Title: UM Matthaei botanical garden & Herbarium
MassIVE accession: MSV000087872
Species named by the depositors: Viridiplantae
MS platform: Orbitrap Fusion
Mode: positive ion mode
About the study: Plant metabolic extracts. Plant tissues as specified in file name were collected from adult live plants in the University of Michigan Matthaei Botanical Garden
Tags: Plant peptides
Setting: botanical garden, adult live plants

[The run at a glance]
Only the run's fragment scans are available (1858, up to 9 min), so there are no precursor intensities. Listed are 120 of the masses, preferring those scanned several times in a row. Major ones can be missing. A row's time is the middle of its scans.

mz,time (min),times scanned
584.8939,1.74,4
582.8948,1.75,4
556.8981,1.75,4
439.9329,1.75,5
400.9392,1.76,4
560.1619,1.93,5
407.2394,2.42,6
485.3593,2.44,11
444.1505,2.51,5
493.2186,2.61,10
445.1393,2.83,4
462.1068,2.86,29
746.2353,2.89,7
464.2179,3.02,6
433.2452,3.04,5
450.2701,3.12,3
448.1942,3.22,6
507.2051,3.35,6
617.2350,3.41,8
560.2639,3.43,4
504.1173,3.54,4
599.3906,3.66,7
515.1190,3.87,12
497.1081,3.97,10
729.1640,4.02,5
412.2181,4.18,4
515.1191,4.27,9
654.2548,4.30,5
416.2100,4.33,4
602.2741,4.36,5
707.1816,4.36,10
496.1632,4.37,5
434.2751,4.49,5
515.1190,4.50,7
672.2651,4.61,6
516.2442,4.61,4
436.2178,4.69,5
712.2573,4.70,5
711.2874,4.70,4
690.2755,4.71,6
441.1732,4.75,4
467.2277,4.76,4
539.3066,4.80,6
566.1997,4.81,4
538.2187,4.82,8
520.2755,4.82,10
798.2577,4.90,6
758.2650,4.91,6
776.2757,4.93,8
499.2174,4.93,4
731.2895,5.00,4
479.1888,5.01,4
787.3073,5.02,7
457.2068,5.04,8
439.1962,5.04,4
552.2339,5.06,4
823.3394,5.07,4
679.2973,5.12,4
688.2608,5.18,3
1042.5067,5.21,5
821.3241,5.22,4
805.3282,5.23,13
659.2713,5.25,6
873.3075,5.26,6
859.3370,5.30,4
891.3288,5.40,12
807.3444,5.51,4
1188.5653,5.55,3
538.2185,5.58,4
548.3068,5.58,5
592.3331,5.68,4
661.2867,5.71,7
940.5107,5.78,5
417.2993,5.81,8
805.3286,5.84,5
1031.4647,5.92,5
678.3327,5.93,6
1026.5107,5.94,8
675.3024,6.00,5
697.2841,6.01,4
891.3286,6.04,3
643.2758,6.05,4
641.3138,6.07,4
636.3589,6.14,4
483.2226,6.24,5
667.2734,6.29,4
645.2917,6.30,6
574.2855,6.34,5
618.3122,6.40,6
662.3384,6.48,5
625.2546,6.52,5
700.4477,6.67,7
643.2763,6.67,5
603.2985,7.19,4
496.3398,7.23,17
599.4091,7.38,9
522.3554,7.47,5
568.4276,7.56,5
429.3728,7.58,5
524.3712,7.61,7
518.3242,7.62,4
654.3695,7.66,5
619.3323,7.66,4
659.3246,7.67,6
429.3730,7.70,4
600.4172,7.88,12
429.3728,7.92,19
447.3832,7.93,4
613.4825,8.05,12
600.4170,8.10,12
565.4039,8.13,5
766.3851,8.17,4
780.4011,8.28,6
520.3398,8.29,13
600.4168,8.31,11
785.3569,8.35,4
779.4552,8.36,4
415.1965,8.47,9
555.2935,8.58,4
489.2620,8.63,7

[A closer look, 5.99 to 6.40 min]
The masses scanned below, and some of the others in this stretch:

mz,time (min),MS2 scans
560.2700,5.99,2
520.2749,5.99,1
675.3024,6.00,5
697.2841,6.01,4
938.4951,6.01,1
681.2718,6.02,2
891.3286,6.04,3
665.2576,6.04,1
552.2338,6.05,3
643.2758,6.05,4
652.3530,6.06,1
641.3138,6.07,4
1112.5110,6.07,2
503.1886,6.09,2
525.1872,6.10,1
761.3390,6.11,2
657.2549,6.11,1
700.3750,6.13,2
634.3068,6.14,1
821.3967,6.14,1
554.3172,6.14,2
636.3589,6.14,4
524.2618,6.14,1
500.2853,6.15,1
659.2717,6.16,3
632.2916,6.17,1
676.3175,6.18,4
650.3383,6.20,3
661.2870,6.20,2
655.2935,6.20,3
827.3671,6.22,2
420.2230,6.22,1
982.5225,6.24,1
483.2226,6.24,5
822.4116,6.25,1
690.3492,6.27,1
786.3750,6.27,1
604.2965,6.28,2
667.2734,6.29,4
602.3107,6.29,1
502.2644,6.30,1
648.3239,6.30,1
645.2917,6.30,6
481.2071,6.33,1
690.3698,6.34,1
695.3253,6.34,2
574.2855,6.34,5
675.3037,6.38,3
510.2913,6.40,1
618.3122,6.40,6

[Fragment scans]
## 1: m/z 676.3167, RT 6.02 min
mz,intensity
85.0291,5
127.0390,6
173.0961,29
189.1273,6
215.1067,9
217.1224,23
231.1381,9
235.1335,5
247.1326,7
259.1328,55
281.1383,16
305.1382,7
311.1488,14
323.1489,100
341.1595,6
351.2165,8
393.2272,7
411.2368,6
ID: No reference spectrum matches. Formula candidates: C31H50NO15+ 0.62. If right, neutral C31H46O15, [M+NH4]+. If C31H50NO15+: assigned product ions: 393.2272 C22H33O6+, 351.2165 C20H31O5+, 341.1595 C17H25O7+, 323.1489 C17H23O6+, 311.1488 C16H23O6+, 305.1382 C17H21O5+, 281.1383 C15H21O5+, 259.1328 C16H19O3+, 247.1326 C15H19O3+, 235.1335 C14H19O3+, 231.1381 C15H19O2+, 217.1224 C14H17O2+, 215.1067 C14H15O2+, 189.1273 C13H17O+, 173.0961 C12H13O+, 127.0390 C6H7O3+, 85.0291 C4H5O2+.

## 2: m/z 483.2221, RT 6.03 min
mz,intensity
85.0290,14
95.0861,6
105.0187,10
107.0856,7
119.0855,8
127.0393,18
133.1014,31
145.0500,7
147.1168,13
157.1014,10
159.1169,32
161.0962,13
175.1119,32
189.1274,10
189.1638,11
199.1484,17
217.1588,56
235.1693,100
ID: The ion is C24H35O10+. (p = 0.99).
Annotated peaks:
  235.1693: C15H23O2+
  217.1588: C15H21O+
  199.1484: C15H19+
  189.1638: C14H21+
  189.1274: C13H17O+
  175.1119: C12H15O+
  161.0962: C11H13O+
  159.1169: C12H15+
  157.1014: C12H13+
  147.1168: C11H15+
  145.0500: C6H9O4+
  133.1014: C10H13+
  127.0393: C6H7O3+
  119.0855: C9H11+
  107.0856: C8H11+
  105.0187: C3H5O4+
  95.0861: C7H11+
  85.0290: C4H5O2+

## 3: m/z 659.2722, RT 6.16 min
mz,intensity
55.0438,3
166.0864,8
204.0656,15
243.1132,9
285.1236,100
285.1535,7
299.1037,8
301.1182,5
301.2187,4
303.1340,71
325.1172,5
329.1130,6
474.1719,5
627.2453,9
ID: Likely formula C35H38N4O9 ([M+H]+, ion C35H39N4O9+). (p = 0.91). Class: Tetrapyrroles and derivatives.
Annotated peaks:
  627.2453: C34H35N4O8+ (loss of CH4O)
  329.1130: C17H17N2O5+
  303.1340: C16H19N2O4+
  301.1182: C16H17N2O4+
  299.1037: C16H15N2O4+
  285.1236: C16H17N2O3+
  243.1132: C14H15N2O2+
  204.0656: C11H10NO3+
  166.0864: C9H12NO2+
Ranked candidates for C35H38N4O9 [M+H]+:
  COC(=O)C1C(=O)c2c([nH]c(Cc3[nH]c(C=O)c(C)c3CCO)c2C)C1c1[nH]c(C=C2NC(=O)C(C3CO3)=C2C)c(C)c1CCC(=O)O (in silico) 20%
  other 80%

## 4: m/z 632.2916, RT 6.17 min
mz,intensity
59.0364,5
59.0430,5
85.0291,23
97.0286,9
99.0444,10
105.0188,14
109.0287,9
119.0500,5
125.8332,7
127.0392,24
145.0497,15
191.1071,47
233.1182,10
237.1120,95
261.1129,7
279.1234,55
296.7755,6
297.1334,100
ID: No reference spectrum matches. Formula candidates: C29H46NO14+ 0.85. If right, neutral C29H42O14, [M+NH4]+. If C29H46NO14+: assigned ions: 297.1334 C15H21O6+, 279.1234 C15H19O5+, 261.1129 C15H17O4+, 237.1120 C13H17O4+, 233.1182 C14H17O3+, 191.1071 C12H15O2+, 145.0497 C6H9O4+, 127.0392 C6H7O3+, 119.0500 C8H7O+, 109.0287 C6H5O2+, 105.0188 C3H5O4+, 99.0444 C5H7O2+, 97.0286 C5H5O2+, 85.0291 C4H5O2+.

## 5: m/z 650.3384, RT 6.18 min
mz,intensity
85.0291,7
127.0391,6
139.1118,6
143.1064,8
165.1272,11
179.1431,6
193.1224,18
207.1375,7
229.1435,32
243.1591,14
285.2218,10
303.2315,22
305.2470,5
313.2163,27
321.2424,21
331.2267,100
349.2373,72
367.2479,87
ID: Likely formula C30H48O14 ([M+NH4]+, ion C30H52NO14+). (p = 0.79).
Annotated peaks:
  367.2479: C21H35O5+
  349.2373: C21H33O4+
  331.2267: C21H31O3+
  321.2424: C20H33O3+
  313.2163: C21H29O2+
  305.2470: C20H33O2+
  303.2315: C20H31O2+
  285.2218: C20H29O+
  243.1591: C13H23O4+
  229.1435: C12H21O4+
  207.1375: C13H19O2+
  193.1224: C12H17O2+
  179.1431: C12H19O+
  165.1272: C11H17O+
  143.1064: C8H15O2+
  139.1118: C9H15O+
  127.0391: C6H7O3+
  85.0291: C4H5O2+

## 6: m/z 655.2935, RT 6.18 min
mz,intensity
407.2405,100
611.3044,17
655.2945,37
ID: Elutes with scan 5, and together they fit one molecule, C30H48O14, as [M+NH4]+ there and [M+Na]+ here. So this ion is probably C30H48NaO14+.
Annotated peaks:
  655.2945: precursor
  611.3044: C29H48NaO12+ (loss of CO2)
  407.2405: C21H36NaO6+

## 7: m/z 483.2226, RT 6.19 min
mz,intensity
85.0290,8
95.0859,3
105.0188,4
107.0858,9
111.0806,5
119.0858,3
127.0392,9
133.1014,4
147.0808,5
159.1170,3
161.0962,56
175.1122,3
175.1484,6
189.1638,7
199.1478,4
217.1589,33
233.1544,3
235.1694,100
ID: The ion is C24H35O10+. (p = 0.97).
Annotated peaks:
  235.1694: C15H23O2+
  217.1589: C15H21O+
  189.1638: C14H21+
  175.1484: C13H19+
  161.0962: C11H13O+
  147.0808: C10H11O+
  133.1014: C10H13+
  127.0392: C6H7O3+
  111.0806: C7H11O+
  107.0858: C8H11+
  85.0290: C4H5O2+

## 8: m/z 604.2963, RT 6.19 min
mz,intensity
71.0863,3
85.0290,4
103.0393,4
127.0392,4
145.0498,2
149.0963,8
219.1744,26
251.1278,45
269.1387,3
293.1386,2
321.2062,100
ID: C28H46NO13+ fits the precursor's mass; [M+NH4]+ of C28H42O13. Structure not assigned.
Annotated peaks:
  321.2062: C19H29O4+
  251.1278: C14H19O4+
  219.1744: C15H23O+
  149.0963: C10H13O+

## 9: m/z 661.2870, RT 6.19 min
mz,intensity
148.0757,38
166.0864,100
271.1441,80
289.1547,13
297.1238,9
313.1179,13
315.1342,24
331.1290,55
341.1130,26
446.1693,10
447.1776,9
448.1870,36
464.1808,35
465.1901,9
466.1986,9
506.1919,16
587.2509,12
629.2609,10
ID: Likely formula C35H40N4O9 ([M+H]+, ion C35H41N4O9+). (p = 0.99). Class: Tetrapyrroles and derivatives.
Annotated peaks:
  629.2609: C34H37N4O8+ (loss of CH4O)
  587.2509: C32H35N4O7+ (loss of C3H6O2)
  506.1919: C27H28N3O7+ (loss of C8H13NO2)
  466.1986: C25H28N3O6+ (loss of C10H13NO3)
  464.1808: C25H26N3O6+ (loss of C10H15NO3)
  448.1870: C25H26N3O5+
  447.1776: C22H27N2O8+
  446.1693: C22H26N2O8+•
  341.1130: C18H17N2O5+
  331.1290: C17H19N2O5+
  315.1342: C17H19N2O4+
  313.1179: C17H17N2O4+
  297.1238: C17H17N2O3+
  289.1547: C16H21N2O3+
  271.1441: C16H19N2O2+
  166.0864: C9H12NO2+
  148.0757: C9H10NO+

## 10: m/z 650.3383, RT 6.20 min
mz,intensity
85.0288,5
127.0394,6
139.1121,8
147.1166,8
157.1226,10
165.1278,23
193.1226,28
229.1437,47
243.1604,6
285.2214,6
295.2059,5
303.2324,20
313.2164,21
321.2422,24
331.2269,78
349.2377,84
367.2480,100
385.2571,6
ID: Likely formula C30H48O14 ([M+NH4]+, ion C30H52NO14+). (p = 0.80).
Annotated peaks:
  367.2480: C21H35O5+
  349.2377: C21H33O4+
  331.2269: C21H31O3+
  321.2422: C20H33O3+
  313.2164: C21H29O2+
  303.2324: C20H31O2+
  295.2059: C21H27O+
  285.2214: C20H29O+
  243.1604: C13H23O4+
  229.1437: C12H21O4+
  193.1226: C12H17O2+
  165.1278: C11H17O+
  157.1226: C9H17O2+
  147.1166: C11H15+
  139.1121: C9H15O+
  127.0394: C6H7O3+
  85.0288: C4H5O2+

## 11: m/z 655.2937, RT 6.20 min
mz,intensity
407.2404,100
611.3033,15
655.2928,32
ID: Comes out with scan 5, and together they fit one molecule, C30H48O14, as [M+NH4]+ there and [M+Na]+ here. So this ion is probably C30H48NaO14+.
Annotated peaks:
  655.2928: precursor
  611.3033: C29H48NaO12+ (loss of CO2)
  407.2404: C21H36NaO6+

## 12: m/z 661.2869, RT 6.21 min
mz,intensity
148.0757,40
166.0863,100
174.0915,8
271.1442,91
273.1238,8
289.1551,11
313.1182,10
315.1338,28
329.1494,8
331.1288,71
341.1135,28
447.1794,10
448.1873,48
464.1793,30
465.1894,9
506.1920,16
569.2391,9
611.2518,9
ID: Likely formula C35H40N4O9 ([M+H]+, ion C35H41N4O9+). (p = 0.99).
Annotated peaks:
  611.2518: C34H35N4O7+
  569.2391: C32H33N4O6+ (loss of C3H8O3)
  506.1920: C27H28N3O7+ (loss of C8H13NO2)
  464.1793: C22H28N2O9+•
  448.1873: C25H26N3O5+
  341.1135: C18H17N2O5+
  331.1288: C17H19N2O5+
  329.1494: C18H21N2O4+
  315.1338: C17H19N2O4+
  313.1182: C17H17N2O4+
  289.1551: C16H21N2O3+
  273.1238: C15H17N2O3+
  271.1442: C16H19N2O2+
  174.0915: C11H12NO+
  166.0863: C9H12NO2+
  148.0757: C9H10NO+

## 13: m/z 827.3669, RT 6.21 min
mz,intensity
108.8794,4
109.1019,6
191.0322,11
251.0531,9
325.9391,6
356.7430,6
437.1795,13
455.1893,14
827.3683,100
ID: Likely formula C38H60O18 ([M+Na]+, ion C38H60NaO18+). (p = 0.95).
Annotated peaks:
  827.3683: precursor
  455.1893: C20H32NaO10+
  437.1795: C20H30NaO9+
  251.0531: C10H12NaO6+
  191.0322: C8H8NaO4+
  109.1019: C8H13+

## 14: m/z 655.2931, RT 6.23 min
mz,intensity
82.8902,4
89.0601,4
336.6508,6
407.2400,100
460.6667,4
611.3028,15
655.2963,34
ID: Appears at about the same time as scan 5, and together they fit one molecule, C30H48O14, as [M+NH4]+ there and [M+Na]+ here. The ion is then C30H48NaO14+.
Annotated peaks:
  655.2963: precursor
  611.3028: C29H48NaO12+ (loss of CO2)
  407.2400: C21H36NaO6+
  89.0601: C4H9O2+

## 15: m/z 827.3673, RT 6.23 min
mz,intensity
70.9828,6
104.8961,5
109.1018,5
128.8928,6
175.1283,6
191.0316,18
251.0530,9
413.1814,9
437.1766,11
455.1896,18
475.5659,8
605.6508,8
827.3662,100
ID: The ion is C38H60NaO18+. (p = 0.94).
Annotated peaks:
  827.3662: precursor
  455.1896: C20H32NaO10+
  437.1766: C29H25O4+
  413.1814: C20H29O9+
  251.0530: C10H12NaO6+
  191.0316: C8H8NaO4+
  109.1018: C8H13+

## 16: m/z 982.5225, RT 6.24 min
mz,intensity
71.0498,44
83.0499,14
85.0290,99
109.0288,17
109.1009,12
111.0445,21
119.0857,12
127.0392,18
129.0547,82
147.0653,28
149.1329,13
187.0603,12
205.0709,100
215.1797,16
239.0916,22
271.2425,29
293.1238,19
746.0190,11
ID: [M+NH4]+ of C46H76O21; a weak lead is C=CC(C)(CCC=C(C)CCC=C(C)CCC=C(C)COC1OC(COC(C)=O)C(OC2OC(C)C(O)C(O)C2O)C(O)C1O)OC1OC(CO)C(OC2OC(C)C(O)C(O)C2O)C(O)C1O or something close to it. (p = 0.51).
Annotated peaks:
  293.1238: C12H21O8+
  271.2425: C20H31+
  239.0916: C12H15O5+
  215.1797: C16H23+
  205.0709: C8H13O6+
  187.0603: C8H11O5+
  149.1329: C11H17+
  147.0653: C6H11O4+
  129.0547: C6H9O3+
  127.0392: C6H7O3+
  119.0857: C9H11+
  111.0445: C6H7O2+
  109.1009: C8H13+
  109.0288: C6H5O2+
  85.0290: C4H5O2+
  83.0499: C5H7O+
  71.0498: C4H7O+
Ranked candidates for C46H76O21 [M+NH4]+:
  C=CC(C)(CCC=C(C)CCC=C(C)CCC=C(C)COC1OC(COC(C)=O)C(OC2OC(C)C(O)C(O)C2O)C(O)C1O)OC1OC(CO)C(OC2OC(C)C(O)C(O)C2O)C(O)C1O 22%
  other 78%

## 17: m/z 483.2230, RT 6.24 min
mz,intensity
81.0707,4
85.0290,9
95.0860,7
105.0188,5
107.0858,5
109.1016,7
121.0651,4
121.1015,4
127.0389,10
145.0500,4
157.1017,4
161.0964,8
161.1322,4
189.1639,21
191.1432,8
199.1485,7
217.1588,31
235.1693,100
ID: The ion is C24H35O10+. (p = 0.97). Class: Prenol lipids.
Annotated peaks:
  235.1693: C15H23O2+
  217.1588: C15H21O+
  199.1485: C15H19+
  191.1432: C13H19O+
  189.1639: C14H21+
  161.1322: C12H17+
  161.0964: C11H13O+
  145.0500: C6H9O4+
  127.0389: C6H7O3+
  121.0651: C8H9O+
  109.1016: C8H13+
  107.0858: C8H11+
  105.0188: C3H5O4+
  95.0860: C7H11+
  85.0290: C4H5O2+
  81.0707: C6H9+

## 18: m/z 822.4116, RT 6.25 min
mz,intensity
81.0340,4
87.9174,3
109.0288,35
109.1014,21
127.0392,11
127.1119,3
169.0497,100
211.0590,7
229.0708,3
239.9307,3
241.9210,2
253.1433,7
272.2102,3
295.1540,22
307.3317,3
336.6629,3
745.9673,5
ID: Likely formula C38H60O18 ([M+NH4]+, ion C38H64NO18+). (p = 0.92).
Annotated peaks:
  295.1540: C16H23O5+
  253.1433: C14H21O4+
  169.0497: C8H9O4+
  127.0392: C6H7O3+
  109.1014: C8H13+
  109.0288: C6H5O2+

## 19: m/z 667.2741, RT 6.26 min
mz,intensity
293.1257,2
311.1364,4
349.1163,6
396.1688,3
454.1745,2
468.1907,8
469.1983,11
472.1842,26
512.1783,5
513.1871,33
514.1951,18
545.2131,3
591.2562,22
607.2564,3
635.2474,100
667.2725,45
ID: Likely formula C35H40N4O8 ([M+Na]+, ion C35H40N4NaO8+). (p = 0.95).
Annotated peaks:
  667.2725: precursor
  635.2474: C34H36N4NaO7+ (loss of CH4O)
  514.1951: C27H29N3NaO6+ (loss of C8H11NO2)
  513.1871: C27H28N3NaO6+•
  512.1783: C27H27N3NaO6+ (loss of C8H13NO2)
  472.1842: C25H27N3NaO5+ (loss of C10H13NO3)
  468.1907: C26H27N3NaO4+ (loss of C9H13NO4)
  349.1163: C18H18N2NaO4+
Ranked candidates for C35H40N4O8 [M+Na]+:
  C=CC1=C(C)C(Cc2[nH]c(C3c4[nH]c(Cc5[nH]c(C=O)c(C)c5CCO)c(C)c4C(=O)C3C(=O)OC)c(CCC(=O)O)c2C)NC1=O 25%
  other 75%

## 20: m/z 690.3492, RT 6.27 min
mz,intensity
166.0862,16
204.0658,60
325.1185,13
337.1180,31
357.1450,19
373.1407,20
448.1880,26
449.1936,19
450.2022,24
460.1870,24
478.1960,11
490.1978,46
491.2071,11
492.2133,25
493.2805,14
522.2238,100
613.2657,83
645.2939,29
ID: Best ion formula, uncertain: C37H48N5O8+. (p = 0.58).
Annotated peaks:
  645.2939: C35H41N4O8+ (loss of C2H7N)
  613.2657: C34H37N4O7+
  522.2238: C28H32N3O7+ (loss of C9H16N2O)
  492.2133: C27H30N3O6+ (loss of C10H18N2O2)
  491.2071: C29H31O7+ (loss of C8H17N5O)
  490.1978: C27H28N3O6+
  460.1870: C26H26N3O5+
  450.2022: C25H28N3O5+
  449.1936: C22H29N2O8+
  448.1880: C25H26N3O5+
  373.1407: C19H21N2O6+
  357.1450: C19H21N2O5+
  337.1180: C19H17N2O4+
  325.1185: C18H17N2O4+
  204.0658: C11H10NO3+
  166.0862: C9H12NO2+

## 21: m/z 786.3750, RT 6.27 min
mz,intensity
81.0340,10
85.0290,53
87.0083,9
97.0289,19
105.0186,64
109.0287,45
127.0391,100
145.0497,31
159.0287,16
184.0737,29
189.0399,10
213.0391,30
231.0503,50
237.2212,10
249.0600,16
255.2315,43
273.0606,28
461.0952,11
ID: Best ion formula, uncertain: C34H60NO19+. (p = 0.73).
Annotated peaks:
  273.0606: C11H13O8+
  255.2315: C16H31O2+
  249.0600: C9H13O8+
  237.2212: C16H29O+
  231.0503: C9H11O7+
  213.0391: C9H9O6+
  189.0399: C7H9O6+
  159.0287: C6H7O5+
  145.0497: C6H9O4+
  127.0391: C6H7O3+
  109.0287: C6H5O2+
  105.0186: C3H5O4+
  97.0289: C5H5O2+
  87.0083: C3H3O3+
  85.0290: C4H5O2+
  81.0340: C5H5O+

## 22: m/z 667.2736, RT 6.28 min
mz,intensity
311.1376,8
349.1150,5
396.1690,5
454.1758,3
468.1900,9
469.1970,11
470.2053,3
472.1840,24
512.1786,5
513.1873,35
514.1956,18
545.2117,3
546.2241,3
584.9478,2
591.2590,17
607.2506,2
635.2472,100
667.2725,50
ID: Likely formula C35H40N4O8 ([M+Na]+, ion C35H40N4NaO8+). (p = 0.94).
Annotated peaks:
  667.2725: precursor
  635.2472: C34H36N4NaO7+ (loss of CH4O)
  514.1956: C27H29N3NaO6+ (loss of C8H11NO2)
  513.1873: C27H28N3NaO6+•
  512.1786: C27H27N3NaO6+ (loss of C8H13NO2)
  472.1840: C25H27N3NaO5+ (loss of C10H13NO3)
  469.1970: C25H29N2O7+ (loss of C10H11N2NaO)
  468.1900: C26H27N3NaO4+ (loss of C9H13NO4)
  396.1690: C23H23N3NaO2+
  349.1150: C15H17N4O6+
  311.1376: C16H20N2NaO3+
Ranked candidates for C35H40N4O8 [M+Na]+:
  C=CC1=C(C)C(Cc2[nH]c(C3c4[nH]c(Cc5[nH]c(C=O)c(C)c5CCO)c(C)c4C(=O)C3C(=O)OC)c(CCC(=O)O)c2C)NC1=O 25%
  other 75%

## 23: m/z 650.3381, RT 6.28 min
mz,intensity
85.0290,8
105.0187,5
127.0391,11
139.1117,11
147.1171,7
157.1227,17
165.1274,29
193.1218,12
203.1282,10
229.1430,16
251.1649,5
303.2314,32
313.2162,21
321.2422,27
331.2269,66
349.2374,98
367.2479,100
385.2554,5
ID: Likely formula C30H48O14 ([M+NH4]+, ion C30H52NO14+). (p = 0.80).
Annotated peaks:
  367.2479: C21H35O5+
  349.2374: C21H33O4+
  331.2269: C21H31O3+
  321.2422: C20H33O3+
  313.2162: C21H29O2+
  303.2314: C20H31O2+
  251.1649: C15H23O3+
  229.1430: C12H21O4+
  203.1282: C10H19O4+
  193.1218: C12H17O2+
  165.1274: C11H17O+
  157.1227: C9H17O2+
  147.1171: C11H15+
  139.1117: C9H15O+
  127.0391: C6H7O3+
  105.0187: C3H5O4+
  85.0290: C4H5O2+

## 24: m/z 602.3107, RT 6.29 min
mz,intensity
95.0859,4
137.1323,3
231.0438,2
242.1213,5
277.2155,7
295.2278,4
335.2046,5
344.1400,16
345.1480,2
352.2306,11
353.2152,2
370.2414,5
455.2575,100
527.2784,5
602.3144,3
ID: Best ion formula, uncertain: C28H48N3O9S+. This spectrum alone may not be enough to confirm it. (p = 0.64).
Annotated peaks:
  602.3144: precursor
  527.2784: C26H43N2O7S+ (loss of C2H5NO2)
  455.2575: C23H39N2O5S+ (loss of C5H9NO4)
  370.2414: C20H36NO3S+
  352.2306: C20H34NO2S+
  344.1400: C15H24N2O5S+•
  335.2046: C20H31O2S+
  242.1213: C12H20NO2S+

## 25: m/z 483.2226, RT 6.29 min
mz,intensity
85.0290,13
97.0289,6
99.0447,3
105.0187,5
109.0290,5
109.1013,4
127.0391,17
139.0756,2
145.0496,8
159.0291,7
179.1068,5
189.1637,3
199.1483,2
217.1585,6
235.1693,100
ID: The ion is C24H35O10+. (p = 0.99). Class: Prenol lipids.
Annotated peaks:
  235.1693: C15H23O2+
  217.1585: C15H21O+
  179.1068: C11H15O2+
  159.0291: C6H7O5+
  145.0496: C6H9O4+
  127.0391: C6H7O3+
  109.0290: C6H5O2+
  105.0187: C3H5O4+
  97.0289: C5H5O2+
  85.0290: C4H5O2+

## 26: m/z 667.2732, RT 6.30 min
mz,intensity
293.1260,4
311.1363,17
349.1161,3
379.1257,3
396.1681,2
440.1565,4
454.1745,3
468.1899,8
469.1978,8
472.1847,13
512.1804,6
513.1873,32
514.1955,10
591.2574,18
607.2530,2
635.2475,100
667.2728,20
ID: Likely formula C35H40N4O8 ([M+Na]+, ion C35H40N4NaO8+). (p = 0.95). Class: Tetrapyrroles and derivatives.
Annotated peaks:
  667.2728: precursor
  635.2475: C34H36N4NaO7+ (loss of CH4O)
  591.2574: C33H36N4NaO5+ (loss of C2H4O3)
  514.1955: C27H29N3NaO6+ (loss of C8H11NO2)
  513.1873: C27H28N3NaO6+•
  512.1804: C27H27N3NaO6+ (loss of C8H13NO2)
  472.1847: C25H27N3NaO5+ (loss of C10H13NO3)
  468.1899: C26H27N3NaO4+ (loss of C9H13NO4)
  293.1260: C16H18N2NaO2+
Ranked candidates for C35H40N4O8 [M+Na]+:
  C=CC1=C(C)C(Cc2[nH]c(C3c4[nH]c(Cc5[nH]c(C=O)c(C)c5CCO)c(C)c4C(=O)C3C(=O)OC)c(CCC(=O)O)c2C)NC1=O 25%
  other 75%

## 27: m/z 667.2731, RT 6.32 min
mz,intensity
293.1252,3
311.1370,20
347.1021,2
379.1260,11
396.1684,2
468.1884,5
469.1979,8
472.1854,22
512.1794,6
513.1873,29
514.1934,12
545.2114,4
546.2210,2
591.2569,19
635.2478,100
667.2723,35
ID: Likely formula C35H40N4O8 ([M+Na]+, ion C35H40N4NaO8+). (p = 0.95).
Annotated peaks:
  667.2723: precursor
  635.2478: C34H36N4NaO7+ (loss of CH4O)
  591.2569: C33H36N4NaO5+ (loss of C2H4O3)
  513.1873: C27H28N3NaO6+•
  512.1794: C27H27N3NaO6+ (loss of C8H13NO2)
  472.1854: C25H27N3NaO5+ (loss of C10H13NO3)
  311.1370: C16H20N2NaO3+
Ranked candidates for C35H40N4O8 [M+Na]+:
  C=CC1=C(C)C(Cc2[nH]c(C3c4[nH]c(Cc5[nH]c(C=O)c(C)c5CCO)c(C)c4C(=O)C3C(=O)OC)c(CCC(=O)O)c2C)NC1=O 25%
  other 75%

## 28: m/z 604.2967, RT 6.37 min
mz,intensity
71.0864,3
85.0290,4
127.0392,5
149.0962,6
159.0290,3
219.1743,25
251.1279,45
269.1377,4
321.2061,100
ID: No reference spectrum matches. Formula candidates: C28H46NO13+ 0.84. If right, neutral C28H42O13, [M+NH4]+. If C28H46NO13+: fragment formulas: 321.2061 C19H29O4+, 251.1279 C14H19O4+, 219.1743 C15H23O+, 149.0962 C10H13O+, 127.0392 C6H7O3+.

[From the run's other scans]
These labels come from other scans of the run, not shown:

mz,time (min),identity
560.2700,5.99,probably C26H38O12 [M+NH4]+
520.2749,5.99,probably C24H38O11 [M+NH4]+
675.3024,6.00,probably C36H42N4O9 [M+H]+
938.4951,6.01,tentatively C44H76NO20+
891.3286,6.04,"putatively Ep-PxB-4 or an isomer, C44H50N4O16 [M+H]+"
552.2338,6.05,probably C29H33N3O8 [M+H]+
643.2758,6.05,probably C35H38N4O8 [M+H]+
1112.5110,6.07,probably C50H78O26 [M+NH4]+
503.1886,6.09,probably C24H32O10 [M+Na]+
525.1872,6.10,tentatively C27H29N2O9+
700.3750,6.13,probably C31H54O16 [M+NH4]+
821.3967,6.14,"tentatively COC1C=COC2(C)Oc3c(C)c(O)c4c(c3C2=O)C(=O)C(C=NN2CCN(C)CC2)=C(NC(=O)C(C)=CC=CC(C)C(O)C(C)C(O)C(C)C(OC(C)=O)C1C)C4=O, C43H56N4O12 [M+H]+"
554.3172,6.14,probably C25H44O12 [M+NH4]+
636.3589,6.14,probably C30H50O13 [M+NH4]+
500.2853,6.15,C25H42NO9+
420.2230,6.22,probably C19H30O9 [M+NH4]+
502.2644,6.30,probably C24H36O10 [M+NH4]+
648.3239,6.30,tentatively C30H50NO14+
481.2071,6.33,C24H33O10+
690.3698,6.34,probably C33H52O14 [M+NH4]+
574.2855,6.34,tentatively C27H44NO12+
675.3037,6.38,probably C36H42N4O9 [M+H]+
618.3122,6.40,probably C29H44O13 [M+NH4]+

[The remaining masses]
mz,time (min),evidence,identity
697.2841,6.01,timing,probably [M+Na]+ of the molecule that gives 675.3024 (C36H42N4O9)
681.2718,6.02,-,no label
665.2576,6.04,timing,probably [M+Na]+ of the molecule that gives 643.2758 (C35H38N4O8)
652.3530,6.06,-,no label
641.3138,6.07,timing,probably [M+Na]+ of the molecule that gives 636.3589 (C30H50O13)
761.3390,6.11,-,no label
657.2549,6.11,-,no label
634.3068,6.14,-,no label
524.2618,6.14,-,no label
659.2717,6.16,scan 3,probably C35H38N4O9 [M+H]+
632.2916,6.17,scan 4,no label
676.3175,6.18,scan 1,no label
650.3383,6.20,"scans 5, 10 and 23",probably C30H48O14 [M+NH4]+
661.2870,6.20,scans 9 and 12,probably C35H40N4O9 [M+H]+
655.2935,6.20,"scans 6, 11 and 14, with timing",probably [M+Na]+ of the molecule that gives 650.3383 (C30H48O14)
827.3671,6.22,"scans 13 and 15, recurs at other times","probably C38H60O18 [M+Na]+ (perhaps background, or a peak's tail)"
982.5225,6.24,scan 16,"tentatively C=CC(C)(CCC=C(C)CCC=C(C)CCC=C(C)COC1OC(COC(C)=O)C(OC2OC(C)C(O)C(O)C2O)C(O)C1O)OC1OC(CO)C(OC2OC(C)C(O)C(O)C2O)C(O)C1O or an isomer, C46H76O21 [M+NH4]+"
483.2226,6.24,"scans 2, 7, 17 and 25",C24H35O10+
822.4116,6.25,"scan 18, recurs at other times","probably C38H60O18 [M+NH4]+ (perhaps background, or a peak's tail)"
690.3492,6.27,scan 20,tentatively C37H48N5O8+
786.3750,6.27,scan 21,tentatively C34H60NO19+
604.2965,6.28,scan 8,probably C28H42O13 [M+NH4]+
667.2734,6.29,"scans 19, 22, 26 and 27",probably C35H40N4O8 [M+Na]+
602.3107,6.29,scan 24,tentatively C28H48N3O9S+
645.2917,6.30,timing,probably [M+H]+ of the molecule that gives 667.2734 (C35H40N4O8)
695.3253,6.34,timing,probably [M+Na]+ of the molecule that gives 690.3698 (C33H52O14)
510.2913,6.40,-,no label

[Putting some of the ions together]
- At 6.00 min, 2 masses probably come from one molecule, C36H42N4O9: 675.3024 [M+H]+ and 697.2841 [M+Na]+.
- At 6.05 min, 2 masses probably come from one molecule, C35H38N4O8: 643.2758 [M+H]+ and 665.2576 [M+Na]+.
- At 6.14 min, 2 masses probably come from one molecule, C30H50O13: 636.3589 [M+NH4]+ and 641.3138 [M+Na]+.
- At 6.20 min, 2 masses probably come from one molecule, C30H48O14: 650.3383 [M+NH4]+ and 655.2935 [M+Na]+.
- At 6.29 min, 2 masses probably come from one molecule, C35H40N4O8: 667.2734 [M+Na]+ and 645.2917 [M+H]+.
- At 6.34 min, 2 masses probably come from one molecule, C33H52O14: 690.3698 [M+NH4]+ and 695.3253 [M+Na]+.